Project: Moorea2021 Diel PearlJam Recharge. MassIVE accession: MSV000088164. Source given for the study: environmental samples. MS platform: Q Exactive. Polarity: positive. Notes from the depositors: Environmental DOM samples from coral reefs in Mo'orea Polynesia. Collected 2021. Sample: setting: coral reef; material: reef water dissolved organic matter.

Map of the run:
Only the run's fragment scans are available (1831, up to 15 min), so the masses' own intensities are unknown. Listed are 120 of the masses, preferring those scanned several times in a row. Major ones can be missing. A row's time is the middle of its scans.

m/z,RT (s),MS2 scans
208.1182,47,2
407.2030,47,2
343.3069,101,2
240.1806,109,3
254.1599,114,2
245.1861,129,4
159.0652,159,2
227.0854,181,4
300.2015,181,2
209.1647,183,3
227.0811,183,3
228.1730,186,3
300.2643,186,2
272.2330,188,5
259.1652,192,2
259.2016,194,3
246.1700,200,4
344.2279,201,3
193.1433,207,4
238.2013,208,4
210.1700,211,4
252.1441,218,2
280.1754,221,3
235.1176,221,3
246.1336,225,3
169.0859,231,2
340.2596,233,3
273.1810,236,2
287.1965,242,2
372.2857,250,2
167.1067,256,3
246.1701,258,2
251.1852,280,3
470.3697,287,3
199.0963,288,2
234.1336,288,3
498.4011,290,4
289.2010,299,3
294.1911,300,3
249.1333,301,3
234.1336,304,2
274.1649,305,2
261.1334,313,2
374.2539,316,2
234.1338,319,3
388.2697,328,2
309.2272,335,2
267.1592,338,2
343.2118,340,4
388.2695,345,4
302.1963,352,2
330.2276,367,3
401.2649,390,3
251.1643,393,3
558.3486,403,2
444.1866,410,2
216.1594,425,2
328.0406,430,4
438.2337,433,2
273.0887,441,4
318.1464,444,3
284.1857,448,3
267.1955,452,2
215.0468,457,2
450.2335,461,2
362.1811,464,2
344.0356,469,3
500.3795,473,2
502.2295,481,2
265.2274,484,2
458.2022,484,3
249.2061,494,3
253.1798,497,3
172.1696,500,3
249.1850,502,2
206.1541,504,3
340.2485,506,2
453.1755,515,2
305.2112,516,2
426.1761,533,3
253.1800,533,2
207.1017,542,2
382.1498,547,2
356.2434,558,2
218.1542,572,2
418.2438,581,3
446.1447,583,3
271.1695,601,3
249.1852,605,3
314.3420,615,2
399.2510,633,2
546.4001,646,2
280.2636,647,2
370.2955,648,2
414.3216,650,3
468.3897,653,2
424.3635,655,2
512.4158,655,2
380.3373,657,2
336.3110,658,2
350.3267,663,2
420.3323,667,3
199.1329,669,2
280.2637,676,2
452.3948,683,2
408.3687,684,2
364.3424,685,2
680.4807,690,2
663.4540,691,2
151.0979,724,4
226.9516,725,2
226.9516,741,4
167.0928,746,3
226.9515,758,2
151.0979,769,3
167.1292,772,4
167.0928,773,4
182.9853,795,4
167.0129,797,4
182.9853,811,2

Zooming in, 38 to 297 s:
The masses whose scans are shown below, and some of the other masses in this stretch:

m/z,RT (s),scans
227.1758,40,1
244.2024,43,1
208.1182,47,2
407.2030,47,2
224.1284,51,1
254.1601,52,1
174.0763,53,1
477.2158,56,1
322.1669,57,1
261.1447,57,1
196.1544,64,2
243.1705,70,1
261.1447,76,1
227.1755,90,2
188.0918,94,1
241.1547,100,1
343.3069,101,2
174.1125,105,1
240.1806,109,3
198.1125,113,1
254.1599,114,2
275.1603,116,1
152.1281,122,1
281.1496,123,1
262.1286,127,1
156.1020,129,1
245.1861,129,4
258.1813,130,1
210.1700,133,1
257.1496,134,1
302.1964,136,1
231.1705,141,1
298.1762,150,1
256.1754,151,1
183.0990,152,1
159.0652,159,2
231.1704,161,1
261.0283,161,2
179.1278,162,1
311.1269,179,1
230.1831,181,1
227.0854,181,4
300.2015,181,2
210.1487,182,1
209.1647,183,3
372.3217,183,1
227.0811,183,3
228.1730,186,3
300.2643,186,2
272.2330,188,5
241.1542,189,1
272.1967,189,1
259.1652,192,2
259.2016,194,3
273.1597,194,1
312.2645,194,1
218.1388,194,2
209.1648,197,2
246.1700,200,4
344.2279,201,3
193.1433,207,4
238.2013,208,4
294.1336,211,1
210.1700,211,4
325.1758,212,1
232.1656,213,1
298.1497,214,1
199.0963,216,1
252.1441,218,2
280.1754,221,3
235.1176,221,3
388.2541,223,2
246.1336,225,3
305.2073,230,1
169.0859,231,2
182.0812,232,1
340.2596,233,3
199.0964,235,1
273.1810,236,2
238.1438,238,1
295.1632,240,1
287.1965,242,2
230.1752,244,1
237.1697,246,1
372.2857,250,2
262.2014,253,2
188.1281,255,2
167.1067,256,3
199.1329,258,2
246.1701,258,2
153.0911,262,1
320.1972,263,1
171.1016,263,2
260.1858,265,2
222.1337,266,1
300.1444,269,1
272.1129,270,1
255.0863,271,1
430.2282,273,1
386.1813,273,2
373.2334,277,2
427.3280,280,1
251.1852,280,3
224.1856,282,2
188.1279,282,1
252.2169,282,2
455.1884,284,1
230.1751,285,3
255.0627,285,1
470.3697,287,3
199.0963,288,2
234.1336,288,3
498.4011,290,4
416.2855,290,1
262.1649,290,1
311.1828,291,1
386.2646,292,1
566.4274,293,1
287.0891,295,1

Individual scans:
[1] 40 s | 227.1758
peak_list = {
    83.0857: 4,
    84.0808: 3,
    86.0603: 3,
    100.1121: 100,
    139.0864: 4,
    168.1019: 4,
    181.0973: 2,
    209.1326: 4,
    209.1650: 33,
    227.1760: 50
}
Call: Composition C12H23N2O2+; not identified further. Estimated probability 1.00.
Peak formulas, by exact mass:
  83.0857 = C6H11+
  100.1121 = C6H14N+
  139.0864 = C7H11N2O+ loss of C5H12O
  168.1019 = C9H14NO2+ loss of C3H9N
  209.1650 = C12H21N2O+ loss of H2O
  227.1760 = C12H23N2O2+ (precursor)

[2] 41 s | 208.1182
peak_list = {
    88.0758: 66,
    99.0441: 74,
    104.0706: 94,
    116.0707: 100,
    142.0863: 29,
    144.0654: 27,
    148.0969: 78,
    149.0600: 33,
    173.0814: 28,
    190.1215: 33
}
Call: Composition C8H18NO5+; not identified further. Estimated probability 1.00.
Peak formulas, by exact mass:
  99.0441 = C5H7O2+
  173.0814 = C8H13O4+ loss of H2O + NH3

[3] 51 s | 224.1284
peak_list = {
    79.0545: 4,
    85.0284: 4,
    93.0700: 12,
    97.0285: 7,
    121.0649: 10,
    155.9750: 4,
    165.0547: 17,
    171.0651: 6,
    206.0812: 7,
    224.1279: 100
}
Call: Composition C12H18NO3+; not identified further. Estimated probability 0.99.
Peak formulas, by exact mass:
  79.0545 = C6H7+
  85.0284 = C4H5O2+
  93.0700 = C7H9+
  97.0285 = C5H5O2+
  121.0649 = C8H9O+
  165.0547 = C9H9O3+ loss of C3H9N
  224.1279 = C12H18NO3+ (precursor)

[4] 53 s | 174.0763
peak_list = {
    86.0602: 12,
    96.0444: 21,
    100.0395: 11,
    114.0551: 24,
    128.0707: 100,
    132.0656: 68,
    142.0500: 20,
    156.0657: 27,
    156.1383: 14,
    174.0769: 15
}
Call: Likely formula C7H11NO4 ([M+H]+, ion C7H12NO4+). Estimated probability 0.99. Likely class: Carboxylic acids and derivatives.
Peak formulas, by exact mass:
  86.0602 = C4H8NO+ loss of C3H4O3
  96.0444 = C5H6NO+ loss of C2H6O3
  100.0395 = C4H6NO2+ loss of C3H6O2
  114.0551 = C5H8NO2+ loss of C2H4O2
  128.0707 = C6H10NO2+ loss of CH2O2
  132.0656 = C5H10NO3+ loss of C2H2O
  142.0500 = C6H8NO3+ loss of CH4O
  156.0657 = C7H10NO3+ loss of H2O
  174.0769 = C7H12NO4+ (precursor)

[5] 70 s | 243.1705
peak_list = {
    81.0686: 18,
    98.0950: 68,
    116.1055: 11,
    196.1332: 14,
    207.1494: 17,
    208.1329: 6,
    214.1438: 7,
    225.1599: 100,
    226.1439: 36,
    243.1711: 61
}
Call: Composition C12H23N2O3+; not identified further. Another ion of the same compound would help confirm this. Estimated probability 0.98.
Peak formulas, by exact mass:
  196.1332 = C11H18NO2+ loss of CH5NO
  207.1494 = C12H19N2O+ loss of 2 H2O
  208.1329 = C12H18NO2+ loss of H2O + NH3
  214.1438 = C11H20NO3+ loss of CH3N
  225.1599 = C12H21N2O2+ loss of H2O
  226.1439 = C12H20NO3+ loss of NH3
  243.1711 = C12H23N2O3+ (precursor)

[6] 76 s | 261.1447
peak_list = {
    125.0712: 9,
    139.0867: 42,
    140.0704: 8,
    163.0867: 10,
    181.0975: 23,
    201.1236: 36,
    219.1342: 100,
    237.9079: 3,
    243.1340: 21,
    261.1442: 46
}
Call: Likely formula C11H20N2O5 ([M+H]+, ion C11H21N2O5+). Estimated probability 0.81.
Candidates for C11H20N2O5 [M+H]+, with the chance of each:
  pochonicine, CC(=O)NCC1C(O)C(O)C2C(O)CC(CO)N12: 12%
  other: 88%
Peak formulas, by exact mass:
  125.0712 = C6H9N2O+
  139.0867 = C7H11N2O+
  140.0704 = C7H10NO2+
  163.0867 = C9H11N2O+
  181.0975 = C9H13N2O2+
  201.1236 = C9H17N2O3+ loss of C2H4O2
  219.1342 = C9H19N2O4+ loss of C2H2O
  243.1340 = C11H19N2O4+ loss of H2O
  261.1442 = C11H21N2O5+ (precursor)

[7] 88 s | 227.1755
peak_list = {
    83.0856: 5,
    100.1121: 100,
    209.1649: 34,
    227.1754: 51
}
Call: Composition C12H23N2O2+; not identified further. Estimated probability 1.00.
Peak formulas, by exact mass:
  83.0856 = C6H11+
  100.1121 = C6H14N+
  209.1649 = C12H21N2O+ loss of H2O
  227.1754 = C12H23N2O2+ (precursor)

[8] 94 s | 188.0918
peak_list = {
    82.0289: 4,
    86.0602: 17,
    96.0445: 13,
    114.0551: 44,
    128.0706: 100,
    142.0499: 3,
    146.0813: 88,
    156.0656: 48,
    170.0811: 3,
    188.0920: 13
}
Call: Likely formula C8H13NO4 ([M+H]+, ion C8H14NO4+). Estimated probability 0.89.
Candidates for C8H13NO4 [M+H]+, with the chance of each:
  methyl (2S,4R)-1-acetyl-4-hydroxypyrrolidine-2-carboxylate, COC(=O)C1CC(O)CN1C(C)=O: 8%
  methyl (Z)-2-acetamido-4-methoxybut-2-enoate, COCC=C(NC(C)=O)C(=O)OC: 6%
  other: 86%
Peak formulas, by exact mass:
  82.0289 = C4H4NO+
  86.0602 = C4H8NO+
  96.0445 = C5H6NO+ loss of C3H8O3
  114.0551 = C5H8NO2+ loss of C3H6O2
  128.0706 = C6H10NO2+ loss of C2H4O2
  146.0813 = C6H12NO3+ loss of C2H2O
  156.0656 = C7H10NO3+ loss of CH4O
  188.0920 = C8H14NO4+ (precursor)

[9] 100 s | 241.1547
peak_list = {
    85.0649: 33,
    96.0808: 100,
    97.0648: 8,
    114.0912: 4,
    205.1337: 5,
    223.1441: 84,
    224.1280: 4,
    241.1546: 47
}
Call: Composition C12H21N2O3+; not identified further. Estimated probability 1.00.
Peak formulas, by exact mass:
  85.0649 = C5H9O+
  96.0808 = C6H10N+
  97.0648 = C6H9O+
  205.1337 = C12H17N2O+ loss of 2 H2O
  223.1441 = C12H19N2O2+ loss of H2O
  224.1280 = C12H18NO3+ loss of NH3
  241.1546 = C12H21N2O3+ (precursor)

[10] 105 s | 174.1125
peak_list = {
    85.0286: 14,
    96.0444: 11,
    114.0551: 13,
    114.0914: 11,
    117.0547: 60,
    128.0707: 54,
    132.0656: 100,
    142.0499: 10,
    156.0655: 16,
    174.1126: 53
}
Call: Likely formula C8H15NO3 ([M+H]+, ion C8H16NO3+). Estimated probability 0.89.
Peak formulas, by exact mass:
  85.0286 = C4H5O2+ loss of C4H11NO
  96.0444 = C5H6NO+
  114.0551 = C5H8NO2+ loss of C3H8O
  114.0914 = C6H12NO+ loss of C2H4O2
  117.0547 = C5H9O3+ loss of C3H7N
  128.0707 = C6H10NO2+ loss of C2H6O
  132.0656 = C5H10NO3+ loss of C3H6
  174.1126 = C8H16NO3+ (precursor)

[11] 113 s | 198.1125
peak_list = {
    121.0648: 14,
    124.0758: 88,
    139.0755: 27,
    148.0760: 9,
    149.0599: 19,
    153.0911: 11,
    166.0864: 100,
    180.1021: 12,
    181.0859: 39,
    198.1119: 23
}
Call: Composition C10H16NO3+; not identified further. Estimated probability 1.00.
Peak formulas, by exact mass:
  121.0648 = C8H9O+ loss of C2H7NO2
  124.0758 = C7H10NO+ loss of C3H6O2
  139.0755 = C8H11O2+ loss of C2H5NO
  148.0760 = C9H10NO+
  149.0599 = C9H9O2+
  153.0911 = C9H13O2+ loss of CH3NO
  166.0864 = C9H12NO2+ loss of CH4O
  180.1021 = C10H14NO2+ loss of H2O
  181.0859 = C10H13O3+ loss of NH3
  198.1119 = C10H16NO3+ (precursor)

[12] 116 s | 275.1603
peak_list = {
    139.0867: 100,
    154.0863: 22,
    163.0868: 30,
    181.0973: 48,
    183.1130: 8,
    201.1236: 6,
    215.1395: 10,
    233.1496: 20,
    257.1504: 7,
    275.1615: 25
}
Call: Composition C12H23N2O5+; not identified further. Estimated probability 0.95.
Peak formulas, by exact mass:
  139.0867 = C7H11N2O+
  154.0863 = C8H12NO2+
  163.0868 = C9H11N2O+
  181.0973 = C9H13N2O2+
  183.1130 = C9H15N2O2+ loss of C3H8O3
  201.1236 = C9H17N2O3+ loss of C3H6O2
  215.1395 = C10H19N2O3+ loss of C2H4O2
  233.1496 = C10H21N2O4+ loss of C2H2O
  257.1504 = C12H21N2O4+ loss of H2O
  275.1615 = C12H23N2O5+ (precursor)

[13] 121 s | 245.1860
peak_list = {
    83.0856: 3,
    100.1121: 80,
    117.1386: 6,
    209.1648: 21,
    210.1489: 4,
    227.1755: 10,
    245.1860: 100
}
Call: Likely formula C12H24N2O3 ([M+H]+, ion C12H25N2O3+). Estimated probability 0.99.
Candidates for C12H24N2O3 [M+H]+, with the chance of each:
  6-(6-aminohexylamino)-6-oxohexanoic acid, NCCCCCCNC(=O)CCCCC(=O)O (in silico): 22%
  other: 78%
Peak formulas, by exact mass:
  83.0856 = C6H11+
  100.1121 = C6H14N+
  117.1386 = C6H17N2+
  209.1648 = C12H21N2O+ loss of 2 H2O
  210.1489 = C12H20NO2+ loss of H2O + NH3
  227.1755 = C12H23N2O2+ loss of H2O
  245.1860 = C12H25N2O3+ (precursor)

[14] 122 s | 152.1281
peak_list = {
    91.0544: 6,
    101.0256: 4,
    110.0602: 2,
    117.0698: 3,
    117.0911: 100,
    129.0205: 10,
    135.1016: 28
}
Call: Likely formula C6H14O3 ([M+NH4]+, ion C6H18NO3+). Estimated probability 0.98.
Candidates for C6H14O3 [M+NH4]+, with the chance of each:
  Trimethylolpropane, CCC(CO)(CO)CO: 25%
  1,1'-oxydi-2-propanol, CC(O)COCC(C)O: 13%
  3-(3-hydroxypropoxy)propan-1-ol, OCCCOCCCO: 3%
  other: 59%
Peak formulas, by exact mass:
  117.0911 = C6H13O2+ loss of H2O + NH3
  135.1016 = C6H15O3+ loss of NH3

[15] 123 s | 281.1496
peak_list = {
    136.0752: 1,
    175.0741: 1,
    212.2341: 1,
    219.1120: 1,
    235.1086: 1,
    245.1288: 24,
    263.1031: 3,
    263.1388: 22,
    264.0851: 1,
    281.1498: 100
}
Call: Composition C14H21N2O4+; not identified further. Estimated probability 0.99.
Candidates for C14H20N2O4 [M+H]+, with the chance of each:
  NCCCC(NC(Cc1ccccc1)C(=O)O)C(=O)O: 16%
  2,5-bis(propylamino)terephthalic acid, CCCNc1cc(C(=O)O)c(NCCC)cc1C(=O)O: 9%
  other: 75%
Peak formulas, by exact mass:
  219.1120 = C12H15N2O2+ loss of C2H6O2
  235.1086 = C12H15N2O3+ loss of C2H6O
  245.1288 = C14H17N2O2+ loss of 2 H2O
  263.1388 = C14H19N2O3+ loss of H2O
  281.1498 = C14H21N2O4+ (precursor)

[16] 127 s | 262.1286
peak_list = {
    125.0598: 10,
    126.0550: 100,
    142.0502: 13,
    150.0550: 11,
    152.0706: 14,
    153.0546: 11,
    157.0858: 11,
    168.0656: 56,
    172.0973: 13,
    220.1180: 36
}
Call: Composition C11H20NO6+; not identified further. Estimated probability 1.00.
Peak formulas, by exact mass:
  125.0598 = C7H9O2+
  126.0550 = C6H8NO2+
  142.0502 = C6H8NO3+
  150.0550 = C8H8NO2+
  152.0706 = C8H10NO2+
  153.0546 = C8H9O3+
  157.0858 = C8H13O3+
  168.0656 = C8H10NO3+
  172.0973 = C8H14NO3+ loss of C3H6O3
  220.1180 = C9H18NO5+ loss of C2H2O

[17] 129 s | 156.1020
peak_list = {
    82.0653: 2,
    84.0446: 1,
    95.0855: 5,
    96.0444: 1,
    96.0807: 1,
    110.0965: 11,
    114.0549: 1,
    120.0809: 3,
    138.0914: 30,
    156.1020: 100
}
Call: Likely formula C8H13NO2 ([M+H]+, ion C8H14NO2+). Estimated probability 0.84.
Peak formulas, by exact mass:
  82.0653 = C5H8N+ loss of C3H6O2
  95.0855 = C7H11+ loss of CH3NO2
  110.0965 = C7H12N+ loss of CH2O2
  120.0809 = C8H10N+ loss of 2 H2O
  138.0914 = C8H12NO+ loss of H2O
  156.1020 = C8H14NO2+ (precursor)

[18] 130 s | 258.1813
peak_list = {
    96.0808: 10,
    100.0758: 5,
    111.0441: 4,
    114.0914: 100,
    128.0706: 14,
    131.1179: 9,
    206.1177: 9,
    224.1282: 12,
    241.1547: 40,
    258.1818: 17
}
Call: Likely formula C12H23N3O3 ([M+H]+, ion C12H24N3O3+). Estimated probability 0.97. Likely class: Fatty Acyls.
Candidates for C12H23N3O3 [M+H]+, with the chance of each:
  NC(=O)CCCCCNC(=O)CCCCC(N)=O (in silico): 18%
  other: 82%
Peak formulas, by exact mass:
  96.0808 = C6H10N+
  100.0758 = C5H10NO+
  111.0441 = C6H7O2+
  114.0914 = C6H12NO+
  128.0706 = C6H10NO2+
  131.1179 = C6H15N2O+
  241.1547 = C12H21N2O3+ loss of NH3
  258.1818 = C12H24N3O3+ (precursor)

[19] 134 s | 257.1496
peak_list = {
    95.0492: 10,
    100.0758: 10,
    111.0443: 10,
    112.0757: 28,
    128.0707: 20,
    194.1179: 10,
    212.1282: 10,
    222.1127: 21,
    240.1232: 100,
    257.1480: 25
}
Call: Composition C12H21N2O4+; not identified further. Estimated probability 0.99.
Peak formulas, by exact mass:
  95.0492 = C6H7O+
  100.0758 = C5H10NO+
  111.0443 = C6H7O2+
  112.0757 = C6H10NO+
  128.0707 = C6H10NO2+
  194.1179 = C11H16NO2+ loss of CH5NO2
  212.1282 = C11H18NO3+ loss of CH3NO
  222.1127 = C12H16NO3+ loss of H2O + NH3
  240.1232 = C12H18NO4+ loss of NH3
  257.1480 = C12H21N2O4+ (precursor)

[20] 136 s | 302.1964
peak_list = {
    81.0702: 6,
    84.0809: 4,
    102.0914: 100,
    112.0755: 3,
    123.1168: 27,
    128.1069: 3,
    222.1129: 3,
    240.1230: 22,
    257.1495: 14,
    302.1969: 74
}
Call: Likely formula C15H27NO5 ([M+H]+, ion C15H28NO5+). Estimated probability 0.79.
Candidates for C15H27NO5 [M+H]+, with the chance of each:
  CC1(C)CC(OC(=O)CCC(=O)O)CC(C)(C)N1CCO: 47%
  CC(O)N1C(C)(C)CC(OC(=O)CCC(=O)O)CC1(C)C: 3%
  other: 50%
Peak formulas, by exact mass:
  81.0702 = C6H9+
  102.0914 = C5H12NO+
  123.1168 = C9H15+
  240.1230 = C12H18NO4+
  302.1969 = C15H28NO5+ (precursor)

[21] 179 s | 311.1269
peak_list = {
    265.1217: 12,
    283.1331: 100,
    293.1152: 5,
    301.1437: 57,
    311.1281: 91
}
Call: Composition C19H19O4+; not identified further. Estimated probability 0.98.
Peak formulas, by exact mass:
  265.1217 = C18H17O2+ loss of CH2O2
  283.1331 = C18H19O3+ loss of CO
  311.1281 = C19H19O4+ (precursor)

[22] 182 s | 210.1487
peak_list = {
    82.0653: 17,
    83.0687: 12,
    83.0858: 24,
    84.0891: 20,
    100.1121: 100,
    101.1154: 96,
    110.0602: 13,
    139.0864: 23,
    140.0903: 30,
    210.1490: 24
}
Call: Ion formula probably C12H20NO2+.

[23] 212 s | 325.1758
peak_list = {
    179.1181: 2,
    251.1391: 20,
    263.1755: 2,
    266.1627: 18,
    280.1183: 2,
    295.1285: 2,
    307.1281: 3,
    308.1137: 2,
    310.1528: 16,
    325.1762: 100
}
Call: Ion formula probably C16H25N2O5+. Estimated probability 0.69.
Peak formulas, by exact mass:
  179.1181 = C10H15N2O+
  251.1391 = C13H19N2O3+ loss of C3H6O2
  263.1755 = C15H23N2O2+ loss of CH2O3
  266.1627 = C14H22N2O3+•
  280.1183 = C14H18NO5+ loss of C2H7N
  295.1285 = C14H19N2O5+ loss of C2H6
  310.1528 = C15H22N2O5+•
  325.1762 = C16H25N2O5+ (precursor)

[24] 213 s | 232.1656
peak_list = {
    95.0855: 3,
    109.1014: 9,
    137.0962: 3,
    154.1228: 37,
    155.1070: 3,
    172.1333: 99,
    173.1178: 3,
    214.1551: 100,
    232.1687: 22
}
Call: Likely formula C10H21N3O3 ([M+H]+, ion C10H22N3O3+). Estimated probability 0.94.
Peak formulas, by exact mass:
  109.1014 = C8H13+
  154.1228 = C9H16NO+ loss of CH6N2O2
  172.1333 = C9H18NO2+ loss of CH4N2O
  214.1551 = C10H20N3O2+ loss of H2O

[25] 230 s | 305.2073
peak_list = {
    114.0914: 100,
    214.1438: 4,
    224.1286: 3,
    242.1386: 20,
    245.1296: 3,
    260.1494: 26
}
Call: Composition C14H29N2O5+; not identified further. Estimated probability 0.97.
Candidates for C14H25NO5 [M+NH4]+, with the chance of each:
  O=C(O)CCCCCCC(=O)NCCCCCC(=O)O (in silico): 12%
  other: 88%
Peak formulas, by exact mass:
  114.0914 = C6H12NO+
  214.1438 = C11H20NO3+ loss of C3H9NO2
  242.1386 = C12H20NO4+
  260.1494 = C12H22NO5+ loss of C2H7N

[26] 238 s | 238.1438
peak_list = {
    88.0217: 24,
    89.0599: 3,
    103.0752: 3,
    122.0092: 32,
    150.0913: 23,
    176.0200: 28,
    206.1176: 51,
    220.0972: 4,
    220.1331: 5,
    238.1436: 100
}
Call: Ion formula probably C13H20NO3+.

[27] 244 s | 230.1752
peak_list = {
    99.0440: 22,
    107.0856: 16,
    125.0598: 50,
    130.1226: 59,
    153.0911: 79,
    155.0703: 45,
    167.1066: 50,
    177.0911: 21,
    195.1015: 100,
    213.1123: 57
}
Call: Composition C12H24NO3+; not identified further. Estimated probability 0.98.
Peak formulas, by exact mass:
  99.0440 = C5H7O2+
  107.0856 = C8H11+
  125.0598 = C7H9O2+
  153.0911 = C9H13O2+
  167.1066 = C10H15O2+

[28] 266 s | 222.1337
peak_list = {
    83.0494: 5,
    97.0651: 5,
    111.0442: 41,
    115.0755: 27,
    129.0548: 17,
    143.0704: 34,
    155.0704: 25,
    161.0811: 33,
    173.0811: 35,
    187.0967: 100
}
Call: Likely formula C9H16O5 ([M+NH4]+, ion C9H20NO5+). Estimated probability 1.00.
Candidates for C9H16O5 [M+NH4]+, with the chance of each:
  COC(=O)CCCCC(=O)OCCO (in silico): 6%
  O=C(O)CCCCCC(=O)OCCO (in silico): 5%
  other: 89%
Peak formulas, by exact mass:
  83.0494 = C5H7O+
  97.0651 = C6H9O+
  111.0442 = C6H7O2+
  115.0755 = C6H11O2+
  129.0548 = C6H9O3+
  143.0704 = C7H11O3+
  155.0704 = C8H11O3+
  161.0811 = C7H13O4+ loss of C2H7NO
  173.0811 = C8H13O4+
  187.0967 = C9H15O4+ loss of H2O + NH3

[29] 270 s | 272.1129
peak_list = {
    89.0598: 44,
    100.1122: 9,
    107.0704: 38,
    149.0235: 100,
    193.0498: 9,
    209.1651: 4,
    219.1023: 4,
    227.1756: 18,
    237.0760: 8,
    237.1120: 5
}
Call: [M+NH4]+ of C12H14O6; best candidate, uncertain: 2-[2-(2-hydroxyethoxy)ethoxycarbonyl]benzoic acid, O=C(O)c1ccccc1C(=O)OCCOCCO. Estimated probability 0.64. Likely class: Benzene and substituted derivatives.
Candidates for C12H14O6 [M+NH4]+, with the chance of each:
  2-[2-(2-hydroxyethoxy)ethoxycarbonyl]benzoic acid, O=C(O)c1ccccc1C(=O)OCCOCCO: 64%
  other: 36%
Peak formulas, by exact mass:
  89.0598 = C4H9O2+
  107.0704 = C4H11O3+
  149.0235 = C8H5O3+
  193.0498 = C10H9O4+
  237.0760 = C12H13O5+ loss of H2O + NH3

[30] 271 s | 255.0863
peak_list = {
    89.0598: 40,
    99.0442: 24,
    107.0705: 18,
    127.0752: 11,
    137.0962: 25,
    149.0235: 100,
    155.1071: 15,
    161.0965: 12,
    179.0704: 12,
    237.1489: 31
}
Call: Appears at about the same time as scan 29, and together they fit one molecule, C12H14O6, as [M+NH4]+ there and [M+H]+ here. So this ion is probably C12H15O6+.
Peak formulas, by exact mass:
  89.0598 = C4H9O2+
  99.0442 = C5H7O2+
  107.0705 = C4H11O3+
  127.0752 = C7H11O2+
  137.0962 = C9H13O+
  149.0235 = C8H5O3+
  155.1071 = C9H15O2+ loss of C3O4
  179.0704 = C10H11O3+ loss of C2H4O3

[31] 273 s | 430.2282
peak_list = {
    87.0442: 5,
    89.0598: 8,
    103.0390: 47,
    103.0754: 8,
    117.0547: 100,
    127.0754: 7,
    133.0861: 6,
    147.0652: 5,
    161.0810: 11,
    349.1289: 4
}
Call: Likely formula C17H32O11 ([M+NH4]+, ion C17H36NO11+). Estimated probability 0.98. Likely class: Carboxylic acids and derivatives.
Candidates for C17H32O11 [M+NH4]+, with the chance of each:
  COC(=O)COCCOCCOCCOCCOCCOCCOCC(=O)O: 44%
  other: 56%
Peak formulas, by exact mass:
  87.0442 = C4H7O2+
  89.0598 = C4H9O2+
  103.0390 = C4H7O3+
  103.0754 = C5H11O2+
  117.0547 = C5H9O3+
  127.0754 = C7H11O2+
  133.0861 = C6H13O3+
  147.0652 = C6H11O4+
  161.0810 = C7H13O4+

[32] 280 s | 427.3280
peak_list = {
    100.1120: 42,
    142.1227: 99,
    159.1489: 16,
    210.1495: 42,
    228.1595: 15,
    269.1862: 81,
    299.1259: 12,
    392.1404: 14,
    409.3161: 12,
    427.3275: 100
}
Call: Likely formula C22H42N4O4 ([M+H]+, ion C22H43N4O4+). Estimated probability 0.97.
Candidates for C22H42N4O4 [M+H]+, with the chance of each:
  CC(=O)NCCCCCCNC(=O)CCCCC(=O)NCCCCCCNC(C)=O (in silico): 15%
  other: 85%
Peak formulas, by exact mass:
  100.1120 = C6H14N+
  142.1227 = C8H16NO+
  159.1489 = C8H19N2O+
  210.1495 = C12H20NO2+
  228.1595 = C12H22NO3+
  269.1862 = C14H25N2O3+
  427.3275 = C22H43N4O4+ (precursor)

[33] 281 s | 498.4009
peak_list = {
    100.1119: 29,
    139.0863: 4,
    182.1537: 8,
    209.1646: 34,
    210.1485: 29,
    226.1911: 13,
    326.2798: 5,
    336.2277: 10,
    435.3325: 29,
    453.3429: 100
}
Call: Mass differences fit C2H7N to 453.3429. Low-mass fragments fit 100.1119 C6H14N+.

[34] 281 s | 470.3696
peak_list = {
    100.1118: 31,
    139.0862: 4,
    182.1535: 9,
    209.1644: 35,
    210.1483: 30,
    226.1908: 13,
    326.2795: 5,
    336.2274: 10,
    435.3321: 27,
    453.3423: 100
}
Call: [M+NH4]+ of C24H44N4O4; best candidate, uncertain: O=C1CCCCC(=O)NCCCCCCNC(=O)CCCCC(=O)NCCCCCCN1. Estimated probability 0.68. Likely class: Lactams.
Candidates for C24H44N4O4 [M+NH4]+, with the chance of each:
  O=C1CCCCC(=O)NCCCCCCNC(=O)CCCCC(=O)NCCCCCCN1: 68%
  other: 32%
Peak formulas, by exact mass:
  100.1118 = C6H14N+
  182.1535 = C11H20NO+
  209.1644 = C12H21N2O+
  210.1483 = C12H20NO2+
  226.1908 = C12H24N3O+
  326.2795 = C18H36N3O2+
  435.3321 = C24H43N4O3+ loss of H2O + NH3
  453.3423 = C24H45N4O4+ loss of NH3

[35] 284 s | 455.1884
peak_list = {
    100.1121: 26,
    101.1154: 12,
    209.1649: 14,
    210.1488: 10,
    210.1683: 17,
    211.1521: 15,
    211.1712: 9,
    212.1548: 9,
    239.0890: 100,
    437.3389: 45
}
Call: Composition C20H32NaO10+; not identified further. Another ion of the same compound would help confirm this.

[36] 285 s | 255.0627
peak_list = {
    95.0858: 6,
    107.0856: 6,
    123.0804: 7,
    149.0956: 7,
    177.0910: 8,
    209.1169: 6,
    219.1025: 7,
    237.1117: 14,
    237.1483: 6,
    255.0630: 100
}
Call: Low-mass fragments fit 95.0858 C7H11+.

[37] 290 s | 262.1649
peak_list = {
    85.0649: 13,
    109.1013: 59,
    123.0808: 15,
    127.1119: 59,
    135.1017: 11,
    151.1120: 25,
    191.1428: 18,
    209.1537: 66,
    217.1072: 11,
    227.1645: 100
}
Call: Likely formula C12H20O5 ([M+NH4]+, ion C12H24NO5+). A better scan would help confirm this. Estimated probability 0.81.
Peak formulas, by exact mass:
  85.0649 = C5H9O+
  109.1013 = C8H13+
  123.0808 = C8H11O+
  127.1119 = C8H15O+
  135.1017 = C6H15O3+
  151.1120 = C10H15O+
  217.1072 = C10H17O5+ loss of C2H7N

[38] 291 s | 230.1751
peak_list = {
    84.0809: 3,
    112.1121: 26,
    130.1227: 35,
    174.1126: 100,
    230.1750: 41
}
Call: [M+H]+ of C12H23NO3, probably Icaridin, CCC(C)OC(=O)N1CCCCC1CCO. Estimated probability 0.81. Likely class: Piperidines.
Candidates for C12H23NO3 [M+H]+, with the chance of each:
  Icaridin, CCC(C)OC(=O)N1CCCCC1CCO: 81%
  other: 19%
Peak formulas, by exact mass:
  112.1121 = C7H14N+
  130.1227 = C7H16NO+ from *N1CCCCC1CCO
  174.1126 = C8H16NO3+ from *OC(=O)N1CCCCC1CCO
  230.1750 = C12H24NO3+ (precursor)

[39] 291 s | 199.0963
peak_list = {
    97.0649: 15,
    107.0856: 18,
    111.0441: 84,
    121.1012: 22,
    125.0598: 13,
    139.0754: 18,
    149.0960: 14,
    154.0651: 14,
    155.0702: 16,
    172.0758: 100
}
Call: Composition C10H15O4+; not identified further. Estimated probability 1.00.
Peak formulas, by exact mass:
  97.0649 = C6H9O+
  107.0856 = C8H11+ loss of C2H4O4
  111.0441 = C6H7O2+ loss of C4H8O2
  121.1012 = C9H13+ loss of CH2O4
  125.0598 = C7H9O2+ loss of C3H6O2
  139.0754 = C8H11O2+ loss of C2H4O2
  155.0702 = C8H11O3+ loss of C2H4O

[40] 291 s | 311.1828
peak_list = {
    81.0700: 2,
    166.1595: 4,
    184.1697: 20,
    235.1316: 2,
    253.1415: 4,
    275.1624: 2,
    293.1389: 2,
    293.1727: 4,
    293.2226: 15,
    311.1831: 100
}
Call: Composition C15H28NaO5+; not identified further. Another ion of the same compound would help confirm this.

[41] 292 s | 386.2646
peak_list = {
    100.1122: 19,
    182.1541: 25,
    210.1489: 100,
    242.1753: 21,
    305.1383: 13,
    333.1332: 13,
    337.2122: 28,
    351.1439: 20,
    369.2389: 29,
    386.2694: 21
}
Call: Likely formula C19H35N3O5 ([M+H]+, ion C19H36N3O5+). Estimated probability 0.76.
Peak formulas, by exact mass:
  100.1122 = C6H14N+
  182.1541 = C11H20NO+
  210.1489 = C12H20NO2+
  242.1753 = C13H24NO3+
  337.2122 = C18H29N2O4+
  369.2389 = C19H33N2O5+ loss of NH3
  386.2694 = C19H36N3O5+ (precursor)

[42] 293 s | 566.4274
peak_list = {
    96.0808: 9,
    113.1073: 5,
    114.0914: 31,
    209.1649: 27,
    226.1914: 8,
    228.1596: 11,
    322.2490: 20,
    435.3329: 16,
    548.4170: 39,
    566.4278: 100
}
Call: [M+H]+ of C30H55N5O5; best candidate, uncertain: O=C1CCCCCNC(=O)CCCCCNC(=O)CCCCCNC(=O)CCCCCNC(=O)CCCCCN1. Estimated probability 0.58.
Candidates for C30H55N5O5 [M+H]+, with the chance of each:
  O=C1CCCCCNC(=O)CCCCCNC(=O)CCCCCNC(=O)CCCCCNC(=O)CCCCCN1: 58%
  other: 42%
Peak formulas, by exact mass:
  96.0808 = C6H10N+
  113.1073 = C6H13N2+
  114.0914 = C6H12NO+
  209.1649 = C12H21N2O+
  226.1914 = C12H24N3O+
  228.1596 = C12H22NO3+
  322.2490 = C18H32N3O2+
  435.3329 = C24H43N4O3+
  548.4170 = C30H54N5O4+ loss of H2O
  566.4278 = C30H56N5O5+ (precursor)

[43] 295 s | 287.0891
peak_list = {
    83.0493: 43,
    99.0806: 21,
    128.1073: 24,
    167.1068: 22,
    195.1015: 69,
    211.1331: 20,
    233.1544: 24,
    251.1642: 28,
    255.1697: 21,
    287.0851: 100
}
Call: Low-mass fragments fit 128.1073 C7H14NO+, 99.0806 C6H11O+, 83.0493 C5H7O+.

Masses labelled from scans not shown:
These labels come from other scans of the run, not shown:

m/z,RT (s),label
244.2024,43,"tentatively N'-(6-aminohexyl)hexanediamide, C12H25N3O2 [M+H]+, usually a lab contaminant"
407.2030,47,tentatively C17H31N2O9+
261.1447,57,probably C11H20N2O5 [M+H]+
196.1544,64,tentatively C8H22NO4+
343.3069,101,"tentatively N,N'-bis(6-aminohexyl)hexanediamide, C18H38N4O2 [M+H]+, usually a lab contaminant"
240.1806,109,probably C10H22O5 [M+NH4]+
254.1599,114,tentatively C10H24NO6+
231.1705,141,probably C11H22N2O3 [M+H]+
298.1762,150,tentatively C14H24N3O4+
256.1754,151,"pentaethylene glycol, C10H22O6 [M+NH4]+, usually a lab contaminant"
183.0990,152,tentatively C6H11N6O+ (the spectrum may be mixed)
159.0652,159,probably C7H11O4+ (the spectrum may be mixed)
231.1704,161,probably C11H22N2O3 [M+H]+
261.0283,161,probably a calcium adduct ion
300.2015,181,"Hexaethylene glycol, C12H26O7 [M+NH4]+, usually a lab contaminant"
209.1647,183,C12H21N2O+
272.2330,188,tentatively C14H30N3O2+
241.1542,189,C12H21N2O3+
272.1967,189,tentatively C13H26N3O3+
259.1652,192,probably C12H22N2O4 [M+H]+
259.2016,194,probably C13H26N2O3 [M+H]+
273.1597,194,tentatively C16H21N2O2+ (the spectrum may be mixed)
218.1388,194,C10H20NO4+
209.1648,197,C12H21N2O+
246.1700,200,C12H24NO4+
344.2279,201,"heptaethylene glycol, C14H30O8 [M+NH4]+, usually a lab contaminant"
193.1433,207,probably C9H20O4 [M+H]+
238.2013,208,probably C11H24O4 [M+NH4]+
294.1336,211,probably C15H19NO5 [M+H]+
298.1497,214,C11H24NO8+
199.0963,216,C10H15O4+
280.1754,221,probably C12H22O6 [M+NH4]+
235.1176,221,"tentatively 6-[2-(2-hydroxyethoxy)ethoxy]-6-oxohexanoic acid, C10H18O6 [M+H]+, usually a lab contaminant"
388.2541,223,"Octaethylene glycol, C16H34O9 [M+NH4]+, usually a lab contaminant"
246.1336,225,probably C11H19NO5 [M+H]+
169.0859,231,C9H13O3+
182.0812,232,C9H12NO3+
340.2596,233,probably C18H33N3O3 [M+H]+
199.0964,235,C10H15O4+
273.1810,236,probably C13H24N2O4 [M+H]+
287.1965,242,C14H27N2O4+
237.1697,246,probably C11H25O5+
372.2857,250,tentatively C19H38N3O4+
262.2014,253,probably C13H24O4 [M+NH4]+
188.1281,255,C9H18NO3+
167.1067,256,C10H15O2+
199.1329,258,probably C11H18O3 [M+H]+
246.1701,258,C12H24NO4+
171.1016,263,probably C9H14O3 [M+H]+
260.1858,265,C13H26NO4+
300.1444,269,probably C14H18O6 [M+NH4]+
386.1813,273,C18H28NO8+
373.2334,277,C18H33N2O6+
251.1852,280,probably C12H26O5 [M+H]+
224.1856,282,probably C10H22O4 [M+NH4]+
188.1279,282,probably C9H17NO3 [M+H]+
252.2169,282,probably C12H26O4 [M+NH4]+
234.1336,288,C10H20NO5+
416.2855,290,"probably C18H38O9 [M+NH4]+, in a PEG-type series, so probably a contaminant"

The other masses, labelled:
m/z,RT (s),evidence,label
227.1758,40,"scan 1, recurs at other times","C12H23N2O2+ (perhaps background, or a peak's tail)"
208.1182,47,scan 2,C8H18NO5+
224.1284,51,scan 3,C12H18NO3+
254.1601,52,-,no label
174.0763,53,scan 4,probably C7H11NO4 [M+H]+
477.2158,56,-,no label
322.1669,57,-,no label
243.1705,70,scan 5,probably C12H23N2O3+
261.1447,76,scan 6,probably C11H20N2O5 [M+H]+
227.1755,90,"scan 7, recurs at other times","C12H23N2O2+ (perhaps background, or a peak's tail)"
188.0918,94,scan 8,probably C8H13NO4 [M+H]+
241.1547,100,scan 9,C12H21N2O3+
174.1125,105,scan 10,probably C8H15NO3 [M+H]+
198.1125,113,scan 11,C10H16NO3+
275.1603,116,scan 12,C12H23N2O5+
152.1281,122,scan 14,probably C6H14O3 [M+NH4]+
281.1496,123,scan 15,C14H21N2O4+
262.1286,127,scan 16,C11H20NO6+
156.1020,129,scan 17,probably C8H13NO2 [M+H]+
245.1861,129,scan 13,probably C12H24N2O3 [M+H]+
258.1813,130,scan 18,probably C12H23N3O3 [M+H]+
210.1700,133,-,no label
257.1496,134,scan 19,C12H21N2O4+
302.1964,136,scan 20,probably C15H27NO5 [M+H]+
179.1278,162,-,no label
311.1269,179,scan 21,C19H19O4+
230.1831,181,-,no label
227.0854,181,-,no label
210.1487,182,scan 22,tentatively C12H20NO2+
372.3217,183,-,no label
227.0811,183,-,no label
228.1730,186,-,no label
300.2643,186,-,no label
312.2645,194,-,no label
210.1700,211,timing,probably [M+NH4]+ of the molecule that gives 193.1433 (C9H20O4)
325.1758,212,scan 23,tentatively C16H25N2O5+
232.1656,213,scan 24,probably C10H21N3O3 [M+H]+
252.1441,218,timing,"probably [M+NH4]+ of the molecule that gives 235.1176 (C10H18O6), usually a lab contaminant"
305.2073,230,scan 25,C14H29N2O5+
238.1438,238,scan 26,tentatively C13H20NO3+
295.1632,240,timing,probably [M+Na]+ of the molecule that gives 273.1810 (C13H24N2O4)
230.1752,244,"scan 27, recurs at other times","C12H24NO3+ (perhaps background, or a peak's tail)"
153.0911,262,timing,probably [M+H-H2O]+ of the molecule that gives 171.1016 (C9H14O3)
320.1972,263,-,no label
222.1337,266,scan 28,probably C9H16O5 [M+NH4]+
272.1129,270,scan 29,"tentatively 2-[2-(2-hydroxyethoxy)ethoxycarbonyl]benzoic acid, C12H14O6 [M+NH4]+, usually a lab contaminant"
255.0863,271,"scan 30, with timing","probably [M+H]+ of the molecule that gives 272.1129 (C12H14O6), usually a lab contaminant"
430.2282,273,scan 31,probably C17H32O11 [M+NH4]+
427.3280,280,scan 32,probably C22H42N4O4 [M+H]+
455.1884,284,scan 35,probably C20H32NaO10+
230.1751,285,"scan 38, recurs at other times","likely Icaridin, C12H23NO3 [M+H]+ (perhaps background, or a peak's tail)"
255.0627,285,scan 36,no label
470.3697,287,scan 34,"tentatively O=C1CCCCC(=O)NCCCCCCNC(=O)CCCCC(=O)NCCCCCCN1, C24H44N4O4 [M+NH4]+, usually a lab contaminant"
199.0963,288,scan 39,C10H15O4+
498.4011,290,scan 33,no label
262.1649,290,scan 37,probably C12H20O5 [M+NH4]+
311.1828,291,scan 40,probably C15H28NaO5+
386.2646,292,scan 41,probably C19H35N3O5 [M+H]+
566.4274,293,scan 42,"tentatively O=C1CCCCCNC(=O)CCCCCNC(=O)CCCCCNC(=O)CCCCCNC(=O)CCCCCN1, C30H55N5O5 [M+H]+, usually a lab contaminant"
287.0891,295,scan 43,no label

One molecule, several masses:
- At 207 s, 2 masses probably come from one molecule, C9H20O4: 193.1433 [M+H]+ and 210.1700 [M+NH4]+.
- At 221 s, 2 masses probably come from one molecule, tentatively 6-[2-(2-hydroxyethoxy)ethoxy]-6-oxohexanoic acid (C10H18O6), usually a lab contaminant: 235.1176 [M+H]+ and 252.1441 [M+NH4]+.
- At 236 s, 2 masses probably come from one molecule, C13H24N2O4: 273.1810 [M+H]+ and 295.1632 [M+Na]+.
- At 263 s, 2 masses probably come from one molecule, C9H14O3: 171.1016 [M+H]+ and 153.0911 [M+H-H2O]+.
- At 270 s, 2 masses probably come from one molecule, tentatively 2-[2-(2-hydroxyethoxy)ethoxycarbonyl]benzoic acid (C12H14O6), usually a lab contaminant: 272.1129 [M+NH4]+ and 255.0863 [M+H]+.